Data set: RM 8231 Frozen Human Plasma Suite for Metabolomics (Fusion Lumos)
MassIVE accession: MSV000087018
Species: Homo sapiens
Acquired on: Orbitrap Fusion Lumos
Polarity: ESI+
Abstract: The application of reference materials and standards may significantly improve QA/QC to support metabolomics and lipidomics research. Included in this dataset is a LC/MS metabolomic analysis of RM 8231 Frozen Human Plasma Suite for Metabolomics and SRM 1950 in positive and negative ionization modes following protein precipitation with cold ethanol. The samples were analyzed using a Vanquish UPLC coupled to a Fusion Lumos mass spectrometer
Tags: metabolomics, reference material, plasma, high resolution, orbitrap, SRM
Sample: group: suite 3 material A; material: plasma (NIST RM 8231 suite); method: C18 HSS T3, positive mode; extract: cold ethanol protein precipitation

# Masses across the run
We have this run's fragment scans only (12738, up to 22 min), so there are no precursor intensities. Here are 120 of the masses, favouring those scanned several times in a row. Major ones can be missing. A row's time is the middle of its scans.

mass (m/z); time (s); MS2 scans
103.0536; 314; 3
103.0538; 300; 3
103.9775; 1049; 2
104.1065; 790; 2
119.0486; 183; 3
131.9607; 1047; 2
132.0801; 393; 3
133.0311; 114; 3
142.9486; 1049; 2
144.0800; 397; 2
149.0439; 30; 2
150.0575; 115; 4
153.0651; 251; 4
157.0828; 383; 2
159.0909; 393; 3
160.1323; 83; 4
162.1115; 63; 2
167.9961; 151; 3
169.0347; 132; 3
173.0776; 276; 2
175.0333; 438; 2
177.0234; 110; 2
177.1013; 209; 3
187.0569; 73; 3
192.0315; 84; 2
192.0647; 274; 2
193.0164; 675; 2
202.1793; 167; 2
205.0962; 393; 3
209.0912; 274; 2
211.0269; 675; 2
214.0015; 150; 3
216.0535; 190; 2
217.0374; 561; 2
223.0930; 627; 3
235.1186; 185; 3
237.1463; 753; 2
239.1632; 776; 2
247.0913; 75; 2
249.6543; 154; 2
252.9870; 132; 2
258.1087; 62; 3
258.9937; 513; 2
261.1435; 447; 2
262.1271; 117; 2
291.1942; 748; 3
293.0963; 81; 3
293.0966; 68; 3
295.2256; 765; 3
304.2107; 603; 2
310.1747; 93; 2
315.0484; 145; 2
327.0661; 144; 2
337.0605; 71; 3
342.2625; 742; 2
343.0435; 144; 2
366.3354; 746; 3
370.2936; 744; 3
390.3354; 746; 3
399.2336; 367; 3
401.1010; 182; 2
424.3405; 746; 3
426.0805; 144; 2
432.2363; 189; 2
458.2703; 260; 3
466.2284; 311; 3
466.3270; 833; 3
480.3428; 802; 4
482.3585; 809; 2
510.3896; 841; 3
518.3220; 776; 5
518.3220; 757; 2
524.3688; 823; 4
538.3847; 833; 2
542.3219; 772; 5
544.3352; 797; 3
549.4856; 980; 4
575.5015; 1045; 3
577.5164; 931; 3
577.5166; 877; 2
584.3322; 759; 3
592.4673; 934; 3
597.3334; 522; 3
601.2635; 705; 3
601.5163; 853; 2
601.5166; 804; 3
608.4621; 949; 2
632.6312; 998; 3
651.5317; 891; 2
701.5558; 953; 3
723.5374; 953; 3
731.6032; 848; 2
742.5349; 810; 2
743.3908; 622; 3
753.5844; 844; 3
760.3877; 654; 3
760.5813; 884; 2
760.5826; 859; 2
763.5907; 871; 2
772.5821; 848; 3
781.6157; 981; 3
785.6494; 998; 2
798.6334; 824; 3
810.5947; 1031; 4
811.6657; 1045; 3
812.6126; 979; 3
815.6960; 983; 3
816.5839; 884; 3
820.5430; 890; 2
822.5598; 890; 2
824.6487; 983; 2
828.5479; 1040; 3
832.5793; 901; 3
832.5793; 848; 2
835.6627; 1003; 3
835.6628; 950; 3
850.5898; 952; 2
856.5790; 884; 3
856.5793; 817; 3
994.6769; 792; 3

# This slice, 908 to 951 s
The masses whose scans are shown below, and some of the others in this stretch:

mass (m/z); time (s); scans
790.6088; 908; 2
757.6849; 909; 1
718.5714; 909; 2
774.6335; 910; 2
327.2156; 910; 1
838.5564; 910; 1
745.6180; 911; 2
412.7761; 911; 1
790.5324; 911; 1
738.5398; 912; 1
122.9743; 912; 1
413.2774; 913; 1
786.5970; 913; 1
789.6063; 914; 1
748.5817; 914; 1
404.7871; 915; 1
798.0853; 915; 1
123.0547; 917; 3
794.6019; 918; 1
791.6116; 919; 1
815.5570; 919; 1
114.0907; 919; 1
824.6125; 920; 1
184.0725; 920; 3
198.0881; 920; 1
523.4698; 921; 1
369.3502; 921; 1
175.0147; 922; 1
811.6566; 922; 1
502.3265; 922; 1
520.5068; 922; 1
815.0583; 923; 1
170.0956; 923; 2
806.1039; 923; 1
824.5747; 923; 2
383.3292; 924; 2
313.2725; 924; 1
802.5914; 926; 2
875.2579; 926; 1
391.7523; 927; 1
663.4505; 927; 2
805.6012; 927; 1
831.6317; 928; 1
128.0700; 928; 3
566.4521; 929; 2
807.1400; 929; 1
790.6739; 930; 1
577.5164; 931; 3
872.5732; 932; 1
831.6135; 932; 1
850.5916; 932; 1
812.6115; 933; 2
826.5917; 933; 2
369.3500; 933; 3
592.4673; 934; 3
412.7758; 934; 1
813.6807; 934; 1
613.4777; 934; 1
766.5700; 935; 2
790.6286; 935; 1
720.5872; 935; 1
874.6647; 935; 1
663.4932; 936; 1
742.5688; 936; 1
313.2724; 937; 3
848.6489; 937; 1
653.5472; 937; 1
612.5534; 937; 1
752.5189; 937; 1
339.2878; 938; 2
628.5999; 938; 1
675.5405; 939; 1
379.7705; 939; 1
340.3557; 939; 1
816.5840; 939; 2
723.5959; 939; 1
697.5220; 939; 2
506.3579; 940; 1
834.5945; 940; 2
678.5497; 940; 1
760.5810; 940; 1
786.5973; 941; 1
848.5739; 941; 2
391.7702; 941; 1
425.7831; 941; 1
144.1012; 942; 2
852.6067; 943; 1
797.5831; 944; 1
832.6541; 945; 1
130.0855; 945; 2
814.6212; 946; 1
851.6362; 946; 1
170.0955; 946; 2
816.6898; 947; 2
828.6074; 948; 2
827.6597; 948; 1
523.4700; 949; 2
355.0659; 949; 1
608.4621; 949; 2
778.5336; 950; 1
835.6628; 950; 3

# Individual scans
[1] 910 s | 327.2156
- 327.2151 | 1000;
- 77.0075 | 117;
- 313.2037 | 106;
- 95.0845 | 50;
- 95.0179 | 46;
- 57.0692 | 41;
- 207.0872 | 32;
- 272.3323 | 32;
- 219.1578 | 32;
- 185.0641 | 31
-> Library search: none. No confident formula. By mass alone: 95.0845 C7H11+, 57.0692 C4H9+.

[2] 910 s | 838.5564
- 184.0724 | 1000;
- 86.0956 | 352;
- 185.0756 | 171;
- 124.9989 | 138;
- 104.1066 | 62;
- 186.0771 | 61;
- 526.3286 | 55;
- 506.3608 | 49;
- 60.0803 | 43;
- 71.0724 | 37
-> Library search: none. No confident formula. By mass alone: 104.1066 C5H14NO+, 86.0956 C5H12N+.

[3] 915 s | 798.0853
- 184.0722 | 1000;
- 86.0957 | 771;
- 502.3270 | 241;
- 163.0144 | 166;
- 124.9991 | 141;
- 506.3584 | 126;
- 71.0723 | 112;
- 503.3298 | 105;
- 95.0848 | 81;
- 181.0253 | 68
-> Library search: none. No confident formula. By mass alone: 95.0848 C7H11+, 86.0957 C5H12N+.

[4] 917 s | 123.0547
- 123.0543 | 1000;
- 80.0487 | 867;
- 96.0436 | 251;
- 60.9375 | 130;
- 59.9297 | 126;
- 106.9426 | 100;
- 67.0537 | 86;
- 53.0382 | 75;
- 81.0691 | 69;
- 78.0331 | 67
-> C6H6N2O, [M+H]+: Nicotinamide or an isomer (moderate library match). NC(=O)c1cccnc1 Ambiguous: Isonicotinamide (NC(=O)c1ccncc1) fits too. Compound class: Organoheterocyclic compounds / Pyridines and derivatives.
Peaks: 53.0382 C4H5+ (C2H2N2O lost); 78.0331 C5H4N+ (CH3NO lost); 80.0487 C5H6N+ (HNCO lost); 96.0436 C5H6NO+ (HCN lost); 123.0543 C6H7N2O+ (precursor)

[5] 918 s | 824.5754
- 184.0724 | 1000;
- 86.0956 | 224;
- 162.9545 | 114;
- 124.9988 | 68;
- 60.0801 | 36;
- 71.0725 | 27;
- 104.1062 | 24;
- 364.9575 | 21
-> Lipid PC 38:5;O (C46H82NO9P, [M+H]+); chains and positions are not fixed.
Peaks: 86.0956 C5H12N+; 124.9988 C2H6O4P+; 184.0724 C5H15NO4P+

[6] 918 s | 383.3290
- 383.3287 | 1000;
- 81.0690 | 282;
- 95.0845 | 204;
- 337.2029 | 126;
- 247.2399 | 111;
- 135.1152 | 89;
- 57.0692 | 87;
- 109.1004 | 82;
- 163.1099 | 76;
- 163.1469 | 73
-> The ion is C27H43O+. Likely class: Steroids and steroid derivatives.
Peaks: 57.0692 C4H9+; 81.0690 C6H9+; 95.0845 C7H11+; 109.1004 C8H13+; 135.1152 C10H15+; 163.1099 C11H15O+; 163.1469 C12H19+; 247.2399 C18H31+ (C9H12O lost); 383.3287 C27H43O+ (precursor)
Ranked candidates for C27H42O [M+H]+: 0.49 Cholest-4,6-Dien-3-One, CC(C)CCCC(C)C1CCC2C3C=CC4=CC(=O)CCC4(C)C3CCC12C; 0.19 3,5-cholestadien-7-one, CC(C)CCCC(C)C1CCC2C3C(=O)C=C4C=CCCC4(C)C3CCC12C; 0.04 CC(C)CCCC(C)C1CCC2C3C(C=O)=C4C=CCCC4(C)C3CCC12C; 0.28 other

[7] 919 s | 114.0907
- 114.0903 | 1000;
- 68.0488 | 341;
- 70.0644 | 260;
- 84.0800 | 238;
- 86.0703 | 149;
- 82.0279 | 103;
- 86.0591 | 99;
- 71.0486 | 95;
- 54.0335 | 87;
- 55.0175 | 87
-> The ion is C6H12NO+.
Peaks: 54.0335 C3H4N+ (C3H8O lost); 55.0175 C3H3O+ (C3H9N lost); 68.0488 C4H6N+ (C2H6O lost); 70.0644 C4H8N+ (C2H4O lost); 71.0486 C4H7O+ (C2H5N lost); 84.0800 C5H10N+ (CH2O lost); 86.0591 C4H8NO+ (C2H4 lost); 114.0903 C6H12NO+ (precursor)

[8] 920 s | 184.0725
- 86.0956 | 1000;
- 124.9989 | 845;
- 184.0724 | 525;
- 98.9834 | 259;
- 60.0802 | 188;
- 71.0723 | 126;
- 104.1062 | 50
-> The ion is C5H15NO4P+. Possibly formed in the source.
Peaks: 60.0802 C3H10N+ (C2H5O4P lost); 86.0956 C5H12N+ (H3PO4 lost); 98.9834 H4O4P+ (C5H11N lost); 104.1062 C5H14NO+ (HPO3 lost); 124.9989 C2H6O4P+ (C3H9N lost); 184.0724 C5H15NO4P+ (precursor)

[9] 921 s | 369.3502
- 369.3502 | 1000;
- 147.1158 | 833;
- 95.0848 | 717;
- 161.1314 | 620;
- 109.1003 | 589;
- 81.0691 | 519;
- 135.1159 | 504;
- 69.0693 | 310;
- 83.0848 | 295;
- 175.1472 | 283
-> The ion is C27H45+. Likely class: Steroids and steroid derivatives.
Peaks: 69.0693 C5H9+; 81.0691 C6H9+; 83.0848 C6H11+; 95.0848 C7H11+; 109.1003 C8H13+; 135.1159 C10H15+; 147.1158 C11H15+; 161.1314 C12H17+; 175.1472 C13H19+ (C14H26 lost); 369.3502 C27H45+ (precursor)

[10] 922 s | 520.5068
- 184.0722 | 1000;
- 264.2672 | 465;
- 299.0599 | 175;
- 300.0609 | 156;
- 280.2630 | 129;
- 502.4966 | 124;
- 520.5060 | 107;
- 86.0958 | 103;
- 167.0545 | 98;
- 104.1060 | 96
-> Level 3: Cer 18:1;O2/16:0 | C34H67NO3 | [M+H-H2O]+.
Peaks: 264.2672 C18H34N+; 520.5060 C34H66NO2+ (precursor)

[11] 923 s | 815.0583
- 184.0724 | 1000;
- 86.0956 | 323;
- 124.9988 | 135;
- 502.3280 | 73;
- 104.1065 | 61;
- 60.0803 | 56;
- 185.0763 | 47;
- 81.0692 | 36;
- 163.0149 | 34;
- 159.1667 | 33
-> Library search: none. No confident formula. By mass alone: 104.1065 C5H14NO+, 86.0956 C5H12N+, 60.0803 C3H10N+.

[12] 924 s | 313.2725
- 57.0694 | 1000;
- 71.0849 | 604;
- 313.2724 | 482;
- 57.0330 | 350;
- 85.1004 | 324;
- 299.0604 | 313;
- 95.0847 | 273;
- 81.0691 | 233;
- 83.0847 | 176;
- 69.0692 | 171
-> Lipid MG 16:0 (C19H38O4, [M+H-H2O]+); chains and positions are not fixed.
Peaks: 57.0330 C3H5O+; 57.0694 C4H9+; 69.0692 C5H9+; 71.0849 C5H11+; 81.0691 C6H9+; 83.0847 C6H11+; 85.1004 C6H13+; 95.0847 C7H11+; 313.2724 C19H37O3+ (precursor)

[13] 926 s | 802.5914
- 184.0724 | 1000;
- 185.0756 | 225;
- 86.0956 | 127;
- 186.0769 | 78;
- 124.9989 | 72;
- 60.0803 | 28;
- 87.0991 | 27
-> Lipid PC 36:2;O (C44H84NO9P, [M+H]+); chains and positions are not fixed.
Peaks: 86.0956 C5H12N+; 124.9989 C2H6O4P+; 184.0724 C5H15NO4P+

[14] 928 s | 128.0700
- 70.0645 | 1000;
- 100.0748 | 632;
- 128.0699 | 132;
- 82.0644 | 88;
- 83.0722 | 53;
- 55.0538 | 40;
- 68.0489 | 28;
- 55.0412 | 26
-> The ion is C6H10NO2+.
Peaks: 55.0538 C4H7+ (C2H3NO2 lost); 70.0645 C4H8N+ (C2H2O2 lost); 82.0644 C5H8N+ (CH2O2 lost); 100.0748 C5H10NO+ (CO lost); 128.0699 C6H10NO2+ (precursor)
Ranked candidates for C6H9NO2 [M+H]+: 0.21 5,6,7,7a-tetrahydro-3H-pyrrolo[1,2-c][1,3]oxazol-1-one, O=C1OCN2CCCC12; 0.79 other

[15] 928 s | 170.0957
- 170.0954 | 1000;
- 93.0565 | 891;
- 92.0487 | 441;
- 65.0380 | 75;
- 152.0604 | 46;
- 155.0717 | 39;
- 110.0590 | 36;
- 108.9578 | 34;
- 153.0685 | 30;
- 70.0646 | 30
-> The ion is C12H12N+. Likely class: Benzene and substituted derivatives.
Peaks: 65.0380 C5H5+ (C7H7N lost); 92.0487 C6H6N+ (C6H6 lost); 93.0565 C6H7N+•; 170.0954 C12H12N+ (precursor)

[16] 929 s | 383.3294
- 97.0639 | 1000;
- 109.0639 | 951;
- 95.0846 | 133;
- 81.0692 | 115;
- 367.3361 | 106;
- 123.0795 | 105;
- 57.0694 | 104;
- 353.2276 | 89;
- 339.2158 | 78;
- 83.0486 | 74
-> The ion is C27H43O+. Likely class: Steroids and steroid derivatives.
Peaks: 57.0694 C4H9+; 81.0692 C6H9+; 83.0486 C5H7O+; 95.0846 C7H11+; 97.0639 C6H9O+; 109.0639 C7H9O+; 123.0795 C8H11O+

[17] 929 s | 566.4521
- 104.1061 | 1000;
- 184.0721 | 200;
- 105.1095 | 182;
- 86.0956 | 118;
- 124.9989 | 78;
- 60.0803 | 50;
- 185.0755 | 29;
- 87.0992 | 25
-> The ion is C30H65NO6P+. Likely class: Glycerophospholipids.
Peaks: 60.0803 C3H10N+; 86.0956 C5H12N+; 104.1061 C5H14NO+; 124.9989 C2H6O4P+; 184.0721 C5H15NO4P+

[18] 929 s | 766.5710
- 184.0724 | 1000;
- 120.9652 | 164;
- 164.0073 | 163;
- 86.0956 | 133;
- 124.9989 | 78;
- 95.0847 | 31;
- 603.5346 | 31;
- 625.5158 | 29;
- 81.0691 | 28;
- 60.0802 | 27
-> The ion is C44H81NO7P+. Likely class: Glycerophospholipids.
Peaks: 86.0956 C5H12N+; 124.9989 C2H6O4P+; 184.0724 C5H15NO4P+

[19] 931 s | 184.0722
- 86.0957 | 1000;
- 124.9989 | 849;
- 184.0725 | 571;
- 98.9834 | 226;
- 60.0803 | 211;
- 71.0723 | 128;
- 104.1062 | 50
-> The ion is C5H15NO4P+. Possibly formed in the source.
Peaks: 60.0803 C3H10N+ (C2H5O4P lost); 86.0957 C5H12N+ (H3PO4 lost); 98.9834 H4O4P+ (C5H11N lost); 104.1062 C5H14NO+ (HPO3 lost); 124.9989 C2H6O4P+ (C3H9N lost); 184.0725 C5H15NO4P+ (precursor)

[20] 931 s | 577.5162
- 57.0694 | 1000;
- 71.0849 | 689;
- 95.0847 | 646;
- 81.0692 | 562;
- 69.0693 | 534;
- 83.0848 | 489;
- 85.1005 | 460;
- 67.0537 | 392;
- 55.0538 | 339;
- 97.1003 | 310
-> Tentative composition C37H69O4+.
Peaks: 55.0538 C4H7+; 57.0694 C4H9+; 67.0537 C5H7+; 69.0693 C5H9+; 71.0849 C5H11+; 81.0692 C6H9+; 83.0848 C6H11+; 85.1005 C6H13+; 95.0847 C7H11+; 97.1003 C7H13+

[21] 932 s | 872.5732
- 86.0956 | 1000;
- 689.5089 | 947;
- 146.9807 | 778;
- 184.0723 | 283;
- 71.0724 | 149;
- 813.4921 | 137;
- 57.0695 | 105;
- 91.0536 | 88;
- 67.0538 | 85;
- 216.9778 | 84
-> Tentatively the lipid PC 40:6;O (C48H84NO9P, [M+Na]+).
Peaks: 57.0695 C4H9+; 67.0538 C5H7+; 86.0956 C5H12N+; 91.0536 C7H7+; 146.9807 C2H5NaO4P+; 689.5089 C45H69O5+

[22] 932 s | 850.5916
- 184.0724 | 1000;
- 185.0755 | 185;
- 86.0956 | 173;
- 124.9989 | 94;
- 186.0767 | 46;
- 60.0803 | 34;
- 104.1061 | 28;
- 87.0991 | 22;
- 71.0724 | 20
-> Elutes with scan 21, and together they fit one molecule, C48H84NO9P, as [M+Na]+ there and [M+H]+ here. Tentatively the lipid PC 40:6;O (C48H84NO9P, [M+H]+).
Peaks: 86.0956 C5H12N+; 124.9989 C2H6O4P+; 184.0724 C5H15NO4P+

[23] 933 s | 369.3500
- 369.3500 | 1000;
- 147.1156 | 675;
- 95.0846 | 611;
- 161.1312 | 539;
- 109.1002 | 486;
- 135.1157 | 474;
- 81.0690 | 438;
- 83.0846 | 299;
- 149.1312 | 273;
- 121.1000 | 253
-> The ion is C27H45+. Likely class: Steroids and steroid derivatives.
Peaks: 81.0690 C6H9+; 83.0846 C6H11+; 95.0846 C7H11+; 109.1002 C8H13+; 121.1000 C9H13+; 135.1157 C10H15+; 147.1156 C11H15+; 149.1312 C11H17+; 161.1312 C12H17+; 369.3500 C27H45+ (precursor)

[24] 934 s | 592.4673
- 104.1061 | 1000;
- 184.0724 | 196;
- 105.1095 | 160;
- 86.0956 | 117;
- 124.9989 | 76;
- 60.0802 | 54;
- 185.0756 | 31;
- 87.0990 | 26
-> Lipid LPC O-24:1 (C32H66NO6P, [M+H]+); chains and positions are not fixed.
Peaks: 60.0802 C3H10N+; 86.0956 C5H12N+; 104.1061 C5H14NO+; 124.9989 C2H6O4P+; 184.0724 C5H15NO4P+

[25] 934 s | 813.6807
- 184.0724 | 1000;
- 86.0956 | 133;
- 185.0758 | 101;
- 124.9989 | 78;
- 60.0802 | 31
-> Level 3: SM 42:2;O2 | C47H93N2O6P | [M+H]+.
Peaks: 86.0956 C5H12N+; 124.9989 C2H6O4P+; 184.0724 C5H15NO4P+

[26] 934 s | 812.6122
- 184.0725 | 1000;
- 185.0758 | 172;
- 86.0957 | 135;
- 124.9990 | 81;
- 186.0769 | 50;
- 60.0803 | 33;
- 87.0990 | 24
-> phosphatidylcholine; PC 38:3; C46H86NO8P; [M+H]+.
Peaks: 86.0957 C5H12N+; 124.9990 C2H6O4P+; 184.0725 C5H15NO4P+

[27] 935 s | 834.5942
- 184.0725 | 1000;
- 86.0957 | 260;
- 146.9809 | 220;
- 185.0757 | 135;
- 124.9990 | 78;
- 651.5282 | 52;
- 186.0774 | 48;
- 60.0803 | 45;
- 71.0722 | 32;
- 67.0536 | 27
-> Lipid PC 40:6 (C48H84NO8P, [M+H]+); chains and positions are not fixed.
Peaks: 60.0803 C3H10N+; 86.0957 C5H12N+; 124.9990 C2H6O4P+; 184.0725 C5H15NO4P+

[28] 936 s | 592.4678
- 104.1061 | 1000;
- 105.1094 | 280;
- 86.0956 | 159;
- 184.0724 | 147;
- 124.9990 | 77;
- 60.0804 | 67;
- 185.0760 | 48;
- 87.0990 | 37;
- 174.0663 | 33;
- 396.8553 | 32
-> Lipid LPC O-24:1 (C32H66NO6P, [M+H]+); chains and positions are not fixed.
Peaks: 60.0804 C3H10N+; 86.0956 C5H12N+; 104.1061 C5H14NO+; 124.9990 C2H6O4P+; 184.0724 C5H15NO4P+

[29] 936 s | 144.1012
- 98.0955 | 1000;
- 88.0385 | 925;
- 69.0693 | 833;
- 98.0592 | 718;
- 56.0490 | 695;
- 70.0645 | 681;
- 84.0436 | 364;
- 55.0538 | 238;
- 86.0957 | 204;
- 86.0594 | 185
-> The ion is C7H14NO2+.
Peaks: 55.0538 C4H7+ (C3H7NO2 lost); 56.0490 C3H6N+ (C4H8O2 lost); 69.0693 C5H9+ (C2H5NO2 lost); 70.0645 C4H8N+ (C3H6O2 lost); 84.0436 C4H6NO+ (C3H8O lost); 86.0594 C4H8NO+ (C3H6O lost); 86.0957 C5H12N+ (C2H2O2 lost); 88.0385 C3H6NO2+ (C4H8 lost); 98.0592 C5H8NO+ (C2H6O lost); 98.0955 C6H12N+ (CH2O2 lost)

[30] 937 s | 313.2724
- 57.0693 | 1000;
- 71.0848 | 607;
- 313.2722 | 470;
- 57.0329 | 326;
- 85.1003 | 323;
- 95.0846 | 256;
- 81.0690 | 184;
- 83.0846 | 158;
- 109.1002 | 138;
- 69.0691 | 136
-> The ion is C19H37O3+. Likely class: Glycerolipids. Possibly formed in the source.
Peaks: 57.0329 C3H5O+; 57.0693 C4H9+; 69.0691 C5H9+; 71.0848 C5H11+; 81.0690 C6H9+; 83.0846 C6H11+; 85.1003 C6H13+; 95.0846 C7H11+; 109.1002 C8H13+; 313.2722 C19H37O3+ (precursor)

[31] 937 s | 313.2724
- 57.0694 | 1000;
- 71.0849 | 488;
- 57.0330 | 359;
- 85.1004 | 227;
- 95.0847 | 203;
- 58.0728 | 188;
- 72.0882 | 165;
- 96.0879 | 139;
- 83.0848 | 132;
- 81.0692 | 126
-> The ion is C19H37O3+. Likely class: Glycerolipids. Possibly formed in the source.
Peaks: 57.0330 C3H5O+; 57.0694 C4H9+; 71.0849 C5H11+; 81.0692 C6H9+; 83.0848 C6H11+; 85.1004 C6H13+; 95.0847 C7H11+

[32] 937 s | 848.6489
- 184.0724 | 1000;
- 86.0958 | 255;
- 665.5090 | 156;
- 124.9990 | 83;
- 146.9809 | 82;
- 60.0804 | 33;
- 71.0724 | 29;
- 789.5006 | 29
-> Ion C50H91NO7P+, likely [M+H]+ of C50H90NO7P; structure open.
Peaks: 86.0958 C5H12N+; 124.9990 C2H6O4P+; 184.0724 C5H15NO4P+; 665.5090 C39H72NO5P+•

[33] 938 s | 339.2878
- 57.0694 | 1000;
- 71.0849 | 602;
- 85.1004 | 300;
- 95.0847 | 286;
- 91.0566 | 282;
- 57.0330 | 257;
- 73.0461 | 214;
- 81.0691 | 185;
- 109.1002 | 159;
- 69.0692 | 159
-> The ion is C21H39O3+. Possibly formed in the source.
Peaks: 57.0330 C3H5O+; 57.0694 C4H9+; 69.0692 C5H9+; 71.0849 C5H11+; 81.0691 C6H9+; 85.1004 C6H13+; 95.0847 C7H11+; 109.1002 C8H13+

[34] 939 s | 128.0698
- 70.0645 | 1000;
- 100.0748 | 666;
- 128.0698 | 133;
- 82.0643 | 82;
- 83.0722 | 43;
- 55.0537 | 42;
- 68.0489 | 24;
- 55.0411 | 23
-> The ion is C6H10NO2+.
Peaks: 55.0537 C4H7+ (C2H3NO2 lost); 70.0645 C4H8N+ (C2H2O2 lost); 82.0643 C5H8N+ (CH2O2 lost); 100.0748 C5H10NO+ (CO lost); 128.0698 C6H10NO2+ (precursor)
Ranked candidates for C6H9NO2 [M+H]+: 0.21 5,6,7,7a-tetrahydro-3H-pyrrolo[1,2-c][1,3]oxazol-1-one, O=C1OCN2CCCC12; 0.79 other

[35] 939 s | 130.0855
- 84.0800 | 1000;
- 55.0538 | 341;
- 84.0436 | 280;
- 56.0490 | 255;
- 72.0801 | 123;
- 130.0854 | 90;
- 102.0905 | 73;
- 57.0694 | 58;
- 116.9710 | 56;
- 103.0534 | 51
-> The ion is C6H12NO2+.
Peaks: 55.0538 C4H7+ (C2H5NO2 lost); 56.0490 C3H6N+ (C3H6O2 lost); 57.0694 C4H9+ (C2H3NO2 lost); 72.0801 C4H10N+ (C2H2O2 lost); 84.0436 C4H6NO+ (C2H6O lost); 84.0800 C5H10N+ (CH2O2 lost); 102.0905 C5H12NO+ (CO lost); 130.0854 C6H12NO2+ (precursor)

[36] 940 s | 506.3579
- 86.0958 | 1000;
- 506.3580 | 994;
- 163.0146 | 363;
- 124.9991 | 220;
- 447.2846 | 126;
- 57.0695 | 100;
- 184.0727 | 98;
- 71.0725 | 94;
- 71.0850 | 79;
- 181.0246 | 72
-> The ion is C26H53NO6P+. Likely class: Glycerophospholipids.
Peaks: 57.0695 C4H9+; 71.0850 C5H11+; 86.0958 C5H12N+; 124.9991 C2H6O4P+; 163.0146 C5H8O4P+; 181.0246 C5H10O5P+; 184.0727 C5H15NO4P+; 447.2846 C23H44O6P+ (C3H9N lost); 506.3580 C26H53NO6P+ (precursor)

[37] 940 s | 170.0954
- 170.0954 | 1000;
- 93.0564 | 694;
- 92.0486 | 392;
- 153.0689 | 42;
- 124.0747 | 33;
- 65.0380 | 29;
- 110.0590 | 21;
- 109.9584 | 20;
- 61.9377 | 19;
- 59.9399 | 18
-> The ion is C12H12N+. Likely class: Benzene and substituted derivatives.
Peaks: 65.0380 C5H5+ (C7H7N lost); 92.0486 C6H6N+ (C6H6 lost); 93.0564 C6H7N+•; 153.0689 C12H9+ (NH3 lost); 170.0954 C12H12N+ (precursor)

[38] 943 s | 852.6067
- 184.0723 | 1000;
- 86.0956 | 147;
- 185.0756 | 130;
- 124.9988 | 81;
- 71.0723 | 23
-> Likely the lipid PC 40:5;O (C48H86NO9P, [M+H]+).
Peaks: 86.0956 C5H12N+; 124.9988 C2H6O4P+; 184.0723 C5H15NO4P+

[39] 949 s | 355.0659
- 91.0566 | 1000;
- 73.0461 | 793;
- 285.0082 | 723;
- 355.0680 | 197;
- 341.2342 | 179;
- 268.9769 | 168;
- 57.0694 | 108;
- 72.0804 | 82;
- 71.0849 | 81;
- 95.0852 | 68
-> Likely metal adduct ion.

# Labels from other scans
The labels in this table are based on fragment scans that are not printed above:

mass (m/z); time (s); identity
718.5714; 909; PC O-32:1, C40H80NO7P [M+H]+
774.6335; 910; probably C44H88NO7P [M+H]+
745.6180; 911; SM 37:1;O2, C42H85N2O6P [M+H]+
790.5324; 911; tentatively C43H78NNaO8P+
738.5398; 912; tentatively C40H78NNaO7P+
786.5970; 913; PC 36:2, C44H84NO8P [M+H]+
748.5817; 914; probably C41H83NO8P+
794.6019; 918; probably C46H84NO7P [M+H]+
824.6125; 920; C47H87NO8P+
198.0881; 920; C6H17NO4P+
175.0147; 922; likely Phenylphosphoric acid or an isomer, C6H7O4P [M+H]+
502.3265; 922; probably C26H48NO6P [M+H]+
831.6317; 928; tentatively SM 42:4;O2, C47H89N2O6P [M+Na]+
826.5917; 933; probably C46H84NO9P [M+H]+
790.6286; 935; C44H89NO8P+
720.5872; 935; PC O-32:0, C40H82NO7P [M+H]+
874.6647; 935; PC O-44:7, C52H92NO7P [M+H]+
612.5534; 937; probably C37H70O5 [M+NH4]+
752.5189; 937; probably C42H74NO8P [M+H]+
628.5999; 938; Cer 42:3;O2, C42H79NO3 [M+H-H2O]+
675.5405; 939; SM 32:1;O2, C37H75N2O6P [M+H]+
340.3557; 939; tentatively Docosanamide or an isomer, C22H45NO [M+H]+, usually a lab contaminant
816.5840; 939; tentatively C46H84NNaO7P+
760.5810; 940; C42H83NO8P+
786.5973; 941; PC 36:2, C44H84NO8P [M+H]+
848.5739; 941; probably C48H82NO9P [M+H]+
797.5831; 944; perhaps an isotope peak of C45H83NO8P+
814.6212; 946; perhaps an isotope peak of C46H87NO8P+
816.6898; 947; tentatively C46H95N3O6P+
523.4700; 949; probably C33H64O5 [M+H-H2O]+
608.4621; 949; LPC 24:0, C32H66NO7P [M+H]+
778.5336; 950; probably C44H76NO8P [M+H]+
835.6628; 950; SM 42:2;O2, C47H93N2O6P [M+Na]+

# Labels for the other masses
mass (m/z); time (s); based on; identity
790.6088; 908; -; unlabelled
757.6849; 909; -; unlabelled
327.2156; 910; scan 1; unlabelled
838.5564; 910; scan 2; unlabelled
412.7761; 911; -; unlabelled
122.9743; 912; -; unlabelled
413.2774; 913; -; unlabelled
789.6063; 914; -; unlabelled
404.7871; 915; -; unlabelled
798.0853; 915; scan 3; unlabelled
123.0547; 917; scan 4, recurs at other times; tentatively Nicotinamide or an isomer, C6H6N2O [M+H]+ (perhaps background, or a peak's tail)
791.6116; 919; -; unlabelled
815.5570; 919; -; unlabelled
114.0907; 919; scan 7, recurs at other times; C6H12NO+ (perhaps background, or a peak's tail)
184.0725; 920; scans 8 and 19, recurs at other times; C5H15NO4P+ (perhaps background, or a peak's tail)
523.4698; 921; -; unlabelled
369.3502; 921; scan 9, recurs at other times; C27H45+ (perhaps background, or a peak's tail)
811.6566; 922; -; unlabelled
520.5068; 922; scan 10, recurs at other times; Cer 18:1;O2/16:0, C34H67NO3 [M+H-H2O]+ (perhaps background, or a peak's tail)
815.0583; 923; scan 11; unlabelled
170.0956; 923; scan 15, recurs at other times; C12H12N+ (perhaps background, or a peak's tail)
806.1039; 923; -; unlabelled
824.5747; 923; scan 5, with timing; PC 38:5;O, C46H82NO9P [M+H]+, though it may just be [M+Na]+ of the molecule that gives 802.5914 (PC 36:2;O)
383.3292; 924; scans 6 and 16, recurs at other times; C27H43O+ (perhaps background, or a peak's tail)
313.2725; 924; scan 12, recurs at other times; MG 16:0, C19H38O4 [M+H-H2O]+ (perhaps background, or a peak's tail)
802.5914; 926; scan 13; PC 36:2;O, C44H84NO9P [M+H]+
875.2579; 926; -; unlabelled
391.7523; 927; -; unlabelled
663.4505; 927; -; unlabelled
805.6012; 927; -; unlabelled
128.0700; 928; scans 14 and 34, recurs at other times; C6H10NO2+ (perhaps background, or a peak's tail)
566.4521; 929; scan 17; C30H65NO6P+
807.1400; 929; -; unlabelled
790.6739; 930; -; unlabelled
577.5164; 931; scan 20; tentatively C37H69O4+
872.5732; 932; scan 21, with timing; probably [M+Na]+ of the molecule that gives 850.5916 (tentatively PC 40:6;O)
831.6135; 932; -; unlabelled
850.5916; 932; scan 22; tentatively PC 40:6;O, C48H84NO9P [M+H]+
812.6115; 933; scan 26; PC 38:3, C46H86NO8P [M+H]+
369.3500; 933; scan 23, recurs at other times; C27H45+ (perhaps background, or a peak's tail)
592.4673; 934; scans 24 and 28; LPC O-24:1, C32H66NO6P [M+H]+
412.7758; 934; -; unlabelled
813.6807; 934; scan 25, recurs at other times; SM 42:2;O2, C47H93N2O6P [M+H]+ (perhaps background, or a peak's tail)
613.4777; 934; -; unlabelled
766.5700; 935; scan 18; C44H81NO7P+
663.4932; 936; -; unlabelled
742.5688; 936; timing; probably [M+Na]+ of the molecule that gives 720.5872 (PC O-32:0)
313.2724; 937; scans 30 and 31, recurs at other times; C19H37O3+ (perhaps background, or a peak's tail)
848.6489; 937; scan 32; probably C50H90NO7P [M+H]+
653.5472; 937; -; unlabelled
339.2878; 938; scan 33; C21H39O3+
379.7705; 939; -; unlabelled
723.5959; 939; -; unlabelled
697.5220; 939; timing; probably [M+Na]+ of the molecule that gives 675.5405 (SM 32:1;O2)
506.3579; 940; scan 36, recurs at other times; C26H53NO6P+ (perhaps background, or a peak's tail)
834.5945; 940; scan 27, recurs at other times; PC 40:6, C48H84NO8P [M+H]+ (perhaps background, or a peak's tail)
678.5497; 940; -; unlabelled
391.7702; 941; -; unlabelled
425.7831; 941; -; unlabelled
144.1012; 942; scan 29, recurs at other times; C7H14NO2+ (perhaps background, or a peak's tail)
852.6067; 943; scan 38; likely PC 40:5;O, C48H86NO9P [M+H]+
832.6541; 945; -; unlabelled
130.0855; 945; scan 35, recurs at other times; C6H12NO2+ (perhaps background, or a peak's tail)
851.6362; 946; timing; probably [M+K]+ of the molecule that gives 835.6628 (SM 42:2;O2)
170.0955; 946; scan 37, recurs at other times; C12H12N+ (perhaps background, or a peak's tail)
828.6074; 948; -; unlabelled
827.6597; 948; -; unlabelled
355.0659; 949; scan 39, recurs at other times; probably a metal adduct ion (perhaps background, or a peak's tail)

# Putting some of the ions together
- At 932 s, 2 masses probably come from one molecule, tentatively PC 40:6;O (C48H84NO9P): 850.5916 [M+H]+ and 872.5732 [M+Na]+.
- At 935 s, 2 masses probably come from one molecule, PC O-32:0 (C40H82NO7P): 720.5872 [M+H]+ and 742.5688 [M+Na]+.
- At 939 s, 2 masses probably come from one molecule, SM 32:1;O2 (C37H75N2O6P): 675.5405 [M+H]+ and 697.5220 [M+Na]+.
- At 950 s, 2 masses probably come from one molecule, SM 42:2;O2 (C47H93N2O6P): 835.6628 [M+Na]+ and 851.6362 [M+K]+.